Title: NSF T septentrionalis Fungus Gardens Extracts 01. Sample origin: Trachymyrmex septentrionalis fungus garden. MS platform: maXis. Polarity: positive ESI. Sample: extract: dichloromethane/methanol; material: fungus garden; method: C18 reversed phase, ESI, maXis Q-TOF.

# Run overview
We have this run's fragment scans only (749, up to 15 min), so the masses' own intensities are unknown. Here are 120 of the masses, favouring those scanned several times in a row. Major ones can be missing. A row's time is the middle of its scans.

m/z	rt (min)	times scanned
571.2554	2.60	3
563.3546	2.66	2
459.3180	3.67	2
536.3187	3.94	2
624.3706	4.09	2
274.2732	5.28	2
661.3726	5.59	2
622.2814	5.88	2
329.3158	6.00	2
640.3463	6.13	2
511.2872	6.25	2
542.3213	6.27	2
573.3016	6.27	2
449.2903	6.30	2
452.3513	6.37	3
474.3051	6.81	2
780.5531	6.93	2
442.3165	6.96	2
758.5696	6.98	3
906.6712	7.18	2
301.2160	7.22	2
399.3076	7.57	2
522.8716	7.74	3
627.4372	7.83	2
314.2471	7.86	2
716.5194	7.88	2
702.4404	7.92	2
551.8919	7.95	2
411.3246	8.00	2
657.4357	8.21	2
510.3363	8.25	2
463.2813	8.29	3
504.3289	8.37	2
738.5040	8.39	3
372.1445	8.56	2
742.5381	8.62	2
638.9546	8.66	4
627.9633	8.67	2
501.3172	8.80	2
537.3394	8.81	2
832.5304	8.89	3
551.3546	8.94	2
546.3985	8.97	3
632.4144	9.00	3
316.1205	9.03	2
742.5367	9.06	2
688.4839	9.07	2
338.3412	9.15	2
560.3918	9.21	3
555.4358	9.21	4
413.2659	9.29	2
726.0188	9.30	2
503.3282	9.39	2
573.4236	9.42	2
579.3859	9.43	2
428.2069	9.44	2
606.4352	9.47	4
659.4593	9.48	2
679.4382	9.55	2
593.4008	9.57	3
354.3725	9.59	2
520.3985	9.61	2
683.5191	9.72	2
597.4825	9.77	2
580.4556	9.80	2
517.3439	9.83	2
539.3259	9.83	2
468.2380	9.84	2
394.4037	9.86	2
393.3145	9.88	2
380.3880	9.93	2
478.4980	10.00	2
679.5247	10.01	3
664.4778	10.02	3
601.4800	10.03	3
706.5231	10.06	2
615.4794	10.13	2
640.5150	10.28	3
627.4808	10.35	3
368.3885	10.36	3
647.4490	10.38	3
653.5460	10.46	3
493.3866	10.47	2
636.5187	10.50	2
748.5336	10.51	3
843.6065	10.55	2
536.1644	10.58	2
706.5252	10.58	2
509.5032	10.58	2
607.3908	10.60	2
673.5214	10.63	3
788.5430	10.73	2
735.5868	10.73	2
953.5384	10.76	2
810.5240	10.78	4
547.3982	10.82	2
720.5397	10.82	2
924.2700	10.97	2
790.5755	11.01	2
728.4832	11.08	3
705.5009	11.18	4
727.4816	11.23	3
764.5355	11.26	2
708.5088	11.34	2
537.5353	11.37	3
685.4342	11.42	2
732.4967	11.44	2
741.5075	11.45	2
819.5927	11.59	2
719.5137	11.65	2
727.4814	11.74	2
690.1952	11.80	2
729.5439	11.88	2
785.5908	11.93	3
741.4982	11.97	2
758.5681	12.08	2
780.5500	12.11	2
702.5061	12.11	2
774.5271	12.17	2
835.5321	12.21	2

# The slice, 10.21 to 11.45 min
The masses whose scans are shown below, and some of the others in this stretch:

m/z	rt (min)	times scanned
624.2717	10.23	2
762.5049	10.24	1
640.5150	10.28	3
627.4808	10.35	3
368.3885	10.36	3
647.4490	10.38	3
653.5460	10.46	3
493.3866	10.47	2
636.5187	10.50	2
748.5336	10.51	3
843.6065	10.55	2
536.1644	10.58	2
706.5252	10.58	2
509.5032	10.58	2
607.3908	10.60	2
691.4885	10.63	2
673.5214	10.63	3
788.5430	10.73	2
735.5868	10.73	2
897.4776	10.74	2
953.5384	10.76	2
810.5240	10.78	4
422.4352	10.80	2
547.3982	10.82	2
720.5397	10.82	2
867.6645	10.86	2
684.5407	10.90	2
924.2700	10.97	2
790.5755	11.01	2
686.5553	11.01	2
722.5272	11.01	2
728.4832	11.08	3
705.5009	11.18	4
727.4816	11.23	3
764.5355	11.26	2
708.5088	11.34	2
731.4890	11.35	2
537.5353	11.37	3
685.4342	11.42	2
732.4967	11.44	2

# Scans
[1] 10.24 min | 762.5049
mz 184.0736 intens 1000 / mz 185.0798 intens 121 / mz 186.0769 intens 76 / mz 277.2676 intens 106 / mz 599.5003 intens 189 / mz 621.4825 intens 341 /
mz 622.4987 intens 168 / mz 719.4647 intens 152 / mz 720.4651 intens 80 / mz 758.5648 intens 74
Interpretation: Composition C41H74NNaO8P+; not identified further. A better scan would help confirm this.

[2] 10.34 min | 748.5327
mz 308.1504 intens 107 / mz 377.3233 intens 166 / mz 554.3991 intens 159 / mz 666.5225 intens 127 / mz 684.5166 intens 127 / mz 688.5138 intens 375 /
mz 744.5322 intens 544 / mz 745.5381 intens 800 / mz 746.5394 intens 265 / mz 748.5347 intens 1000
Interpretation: Neutral losses: C2H4O2 to 688.5138, CH2O2 + H2O to 684.5166. No confident formula. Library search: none.

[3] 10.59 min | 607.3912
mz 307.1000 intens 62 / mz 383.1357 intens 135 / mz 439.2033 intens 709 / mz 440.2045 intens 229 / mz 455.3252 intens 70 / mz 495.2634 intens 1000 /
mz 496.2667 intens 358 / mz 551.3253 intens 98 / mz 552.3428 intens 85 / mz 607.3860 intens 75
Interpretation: Best ion formula, uncertain: C38H56O4P+. A better scan would help confirm this.

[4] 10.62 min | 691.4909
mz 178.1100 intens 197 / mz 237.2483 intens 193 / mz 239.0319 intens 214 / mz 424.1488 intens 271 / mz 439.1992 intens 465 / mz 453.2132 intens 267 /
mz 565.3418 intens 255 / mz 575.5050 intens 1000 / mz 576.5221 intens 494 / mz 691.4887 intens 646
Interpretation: Best ion formula, uncertain: C42H68NaO6+. Some main peaks are unassigned, so the spectrum may be mixed.

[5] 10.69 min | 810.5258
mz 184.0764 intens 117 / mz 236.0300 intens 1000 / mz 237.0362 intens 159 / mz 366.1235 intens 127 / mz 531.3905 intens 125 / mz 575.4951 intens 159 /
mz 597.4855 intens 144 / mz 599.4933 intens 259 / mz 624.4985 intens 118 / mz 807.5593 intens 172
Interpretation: Probably PS 36:2, C42H78NO10P, as [M+Na]+. This ion alone may not settle the call.

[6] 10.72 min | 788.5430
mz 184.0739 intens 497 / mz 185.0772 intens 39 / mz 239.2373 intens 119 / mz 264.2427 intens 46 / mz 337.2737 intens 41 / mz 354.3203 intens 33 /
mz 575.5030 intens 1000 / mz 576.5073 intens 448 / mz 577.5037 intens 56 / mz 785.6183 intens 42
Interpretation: Appears at about the same time as scan 5, and together they fit one molecule, C42H78NO10P, as [M+Na]+ there and [M+H]+ here. Fragment formulas: 577.5037 C33H69O7+, 575.5030 C37H67O4+, 239.2373 C16H31O+, 184.0739 C5H15NO4P+. Lipid PS 36:2 (C42H78NO10P, [M+H]+); chains and positions are not fixed.

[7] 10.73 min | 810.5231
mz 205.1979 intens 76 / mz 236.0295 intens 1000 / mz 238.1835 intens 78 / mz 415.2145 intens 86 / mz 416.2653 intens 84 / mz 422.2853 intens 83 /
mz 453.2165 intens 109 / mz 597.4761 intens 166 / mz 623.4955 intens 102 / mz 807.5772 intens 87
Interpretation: Fragment formulas: 416.2653 C21H38NO7+, 236.0295 C5H12NNaO6P+. Best ion formula, uncertain: C42H78NNaO10P+.

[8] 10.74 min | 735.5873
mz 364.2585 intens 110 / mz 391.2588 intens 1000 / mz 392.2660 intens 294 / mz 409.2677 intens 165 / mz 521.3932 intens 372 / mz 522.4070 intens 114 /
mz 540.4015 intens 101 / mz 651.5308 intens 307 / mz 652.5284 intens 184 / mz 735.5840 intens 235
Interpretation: Peaks explained: 521.3932 C30H53N2O5+, 391.2588 C22H35N2O4+. Best ion formula, uncertain: C43H79N2O7+.

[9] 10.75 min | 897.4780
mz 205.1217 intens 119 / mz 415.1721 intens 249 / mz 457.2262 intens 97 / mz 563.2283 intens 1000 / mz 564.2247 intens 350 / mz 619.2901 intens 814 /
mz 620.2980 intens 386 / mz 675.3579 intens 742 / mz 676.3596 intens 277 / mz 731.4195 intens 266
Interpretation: Assigned ions: 619.2901 C36H43O9+, 563.2283 C32H35O9+, 457.2262 C19H37O12+, 205.1217 C13H17O2+. Best ion formula, uncertain: C53H69O12+.
Possible structures for C53H68O12 [M+H]+ (probability):
- CC(C)(C)c1cc(CCC(=O)OCC(COC(=O)CCc2ccc(O)cc2)(COC(=O)CCc2ccc(O)cc2)COC(=O)CCc2cc(C(C)(C)C)c(O)c(C(C)(C)C)c2)ccc1O (in silico), p=0.14
- other, p=0.86

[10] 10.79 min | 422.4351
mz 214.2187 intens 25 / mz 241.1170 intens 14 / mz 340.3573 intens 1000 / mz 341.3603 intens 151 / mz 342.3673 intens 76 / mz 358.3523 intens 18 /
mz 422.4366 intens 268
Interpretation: Best ion formula, uncertain: C28H56NO+. A better scan would help confirm this.
Possible structures for C28H55NO [M+H]+ (probability):
- N-cyclohexyldocosanamide, CCCCCCCCCCCCCCCCCCCCCC(=O)NC1CCCCC1, p=0.31
- other, p=0.69

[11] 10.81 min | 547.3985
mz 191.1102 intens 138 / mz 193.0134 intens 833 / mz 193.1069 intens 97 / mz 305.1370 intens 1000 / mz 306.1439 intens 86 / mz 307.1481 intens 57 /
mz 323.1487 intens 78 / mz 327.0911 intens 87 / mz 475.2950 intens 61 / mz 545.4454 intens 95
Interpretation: Ion C33H55O6+, likely [M+H]+ of C33H54O6; structure open. Class: Benzene and substituted derivatives.
Possible structures for C33H54O6 [M+H]+ (probability):
- Tris(2-ethylhexyl)trimellitate, CCCCC(CC)COC(=O)c1ccc(C(=O)OCC(CC)CCCC)c(C(=O)OCC(CC)CCCC)c1, p=0.27
- trioctyl benzene-1,2,4-tricarboxylate, CCCCCCCCOC(=O)c1ccc(C(=O)OCCCCCCCC)c(C(=O)OCCCCCCCC)c1, p=0.19
- tris(6-methylheptyl) benzene-1,2,4-tricarboxylate, CC(C)CCCCCOC(=O)c1ccc(C(=O)OCCCCCC(C)C)c(C(=O)OCCCCCC(C)C)c1, p=0.05
- trioctan-2-yl benzene-1,2,4-tricarboxylate, CCCCCCC(C)OC(=O)c1ccc(C(=O)OC(C)CCCCCC)c(C(=O)OC(C)CCCCCC)c1, p=0.04
- other, p=0.45

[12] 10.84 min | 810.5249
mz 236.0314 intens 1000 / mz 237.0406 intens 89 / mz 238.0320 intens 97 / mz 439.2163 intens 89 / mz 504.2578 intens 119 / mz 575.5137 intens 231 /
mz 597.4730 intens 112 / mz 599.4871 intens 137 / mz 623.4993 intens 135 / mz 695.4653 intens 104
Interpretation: Fragments: 695.4653 C39H68O8P+, 597.4730 C35H65O7+. Best ion formula, uncertain: C42H78NNaO10P+.

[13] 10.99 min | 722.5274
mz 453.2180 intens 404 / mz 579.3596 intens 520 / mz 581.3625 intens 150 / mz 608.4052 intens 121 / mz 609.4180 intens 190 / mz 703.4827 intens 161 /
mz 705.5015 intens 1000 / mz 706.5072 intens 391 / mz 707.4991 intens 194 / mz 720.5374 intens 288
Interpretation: Neutral losses: NH3 to 705.5015. Formula candidates: C47H68N3O3+, score 0.12. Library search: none.

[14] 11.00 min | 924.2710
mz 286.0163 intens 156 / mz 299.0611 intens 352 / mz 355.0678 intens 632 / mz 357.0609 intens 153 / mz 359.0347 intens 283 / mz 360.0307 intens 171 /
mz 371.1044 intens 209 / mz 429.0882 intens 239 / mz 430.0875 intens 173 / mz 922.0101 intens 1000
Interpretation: Likely siloxane background ion.

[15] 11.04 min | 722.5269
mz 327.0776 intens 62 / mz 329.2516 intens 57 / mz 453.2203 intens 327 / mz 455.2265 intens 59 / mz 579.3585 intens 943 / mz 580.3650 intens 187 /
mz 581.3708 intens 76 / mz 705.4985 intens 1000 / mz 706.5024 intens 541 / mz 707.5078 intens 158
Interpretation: Neutral losses: NH3 to 705.4985. Best ion formula, uncertain: C45H73NO4P+. This ion alone may not settle the call.

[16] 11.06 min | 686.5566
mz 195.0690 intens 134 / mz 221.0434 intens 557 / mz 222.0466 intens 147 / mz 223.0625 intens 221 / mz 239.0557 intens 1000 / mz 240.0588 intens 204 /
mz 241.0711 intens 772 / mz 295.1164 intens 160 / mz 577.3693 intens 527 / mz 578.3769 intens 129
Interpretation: Best ion formula, uncertain: C39H76NO8+. A better scan would help confirm this.

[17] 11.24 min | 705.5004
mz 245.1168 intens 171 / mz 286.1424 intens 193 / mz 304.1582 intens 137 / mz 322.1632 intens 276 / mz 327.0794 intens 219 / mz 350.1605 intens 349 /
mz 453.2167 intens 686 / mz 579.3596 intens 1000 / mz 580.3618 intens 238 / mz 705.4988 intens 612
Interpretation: Best ion formula, uncertain: C45H70O4P+. A better scan would help confirm this.

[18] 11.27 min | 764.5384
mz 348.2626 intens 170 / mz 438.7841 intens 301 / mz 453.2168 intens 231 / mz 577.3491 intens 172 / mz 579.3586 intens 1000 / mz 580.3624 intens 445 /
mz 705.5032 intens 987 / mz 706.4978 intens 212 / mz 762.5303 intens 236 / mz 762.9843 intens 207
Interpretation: Best ion formula, uncertain: C40H79NO10P+. A better scan would help confirm this.

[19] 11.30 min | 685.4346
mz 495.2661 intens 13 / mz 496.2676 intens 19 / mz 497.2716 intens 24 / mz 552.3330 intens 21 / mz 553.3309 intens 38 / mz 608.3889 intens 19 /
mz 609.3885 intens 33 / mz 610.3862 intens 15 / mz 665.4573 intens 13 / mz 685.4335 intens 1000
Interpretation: Best ion formula, uncertain: C42H63NaO4P+. This ion alone may not settle the call.

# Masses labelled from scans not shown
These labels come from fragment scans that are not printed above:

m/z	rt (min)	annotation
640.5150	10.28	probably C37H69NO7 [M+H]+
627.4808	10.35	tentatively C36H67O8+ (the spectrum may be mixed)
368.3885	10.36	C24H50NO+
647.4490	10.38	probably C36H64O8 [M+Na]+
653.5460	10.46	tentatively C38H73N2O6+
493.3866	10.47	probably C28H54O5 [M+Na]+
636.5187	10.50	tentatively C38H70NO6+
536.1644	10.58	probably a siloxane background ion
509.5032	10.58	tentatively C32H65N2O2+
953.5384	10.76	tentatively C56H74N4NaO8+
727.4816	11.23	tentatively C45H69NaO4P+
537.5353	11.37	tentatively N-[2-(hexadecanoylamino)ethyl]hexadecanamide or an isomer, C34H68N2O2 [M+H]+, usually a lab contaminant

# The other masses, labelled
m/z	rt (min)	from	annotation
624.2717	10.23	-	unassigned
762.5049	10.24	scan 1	probably C41H74NNaO8P+
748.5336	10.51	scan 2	unassigned
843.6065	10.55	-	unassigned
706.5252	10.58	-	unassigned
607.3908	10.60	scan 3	tentatively C38H56O4P+
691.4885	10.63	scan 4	tentatively C42H68NaO6+ (the spectrum may be mixed)
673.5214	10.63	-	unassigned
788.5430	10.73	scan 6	PS 36:2, C42H78NO10P [M+H]+
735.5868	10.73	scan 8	tentatively C43H79N2O7+
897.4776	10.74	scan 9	tentatively C53H69O12+
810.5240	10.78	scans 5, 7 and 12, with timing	probably [M+Na]+ of the molecule that gives 788.5430 (PS 36:2)
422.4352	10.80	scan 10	tentatively C28H56NO+
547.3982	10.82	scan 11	probably C33H54O6 [M+H]+
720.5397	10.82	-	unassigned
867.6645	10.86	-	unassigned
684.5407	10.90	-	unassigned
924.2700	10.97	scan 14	probably a siloxane background ion
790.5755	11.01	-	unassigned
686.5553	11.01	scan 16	tentatively C39H76NO8+
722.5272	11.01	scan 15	tentatively C45H73NO4P+
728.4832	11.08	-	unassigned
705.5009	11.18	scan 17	tentatively C45H70O4P+
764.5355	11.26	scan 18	tentatively C40H79NO10P+
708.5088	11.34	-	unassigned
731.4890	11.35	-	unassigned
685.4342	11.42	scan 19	tentatively C42H63NaO4P+
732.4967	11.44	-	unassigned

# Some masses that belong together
- At 10.73 min, 2 masses probably come from one molecule, PS 36:2 (C42H78NO10P): 788.5430 [M+H]+ and 810.5240 [M+Na]+.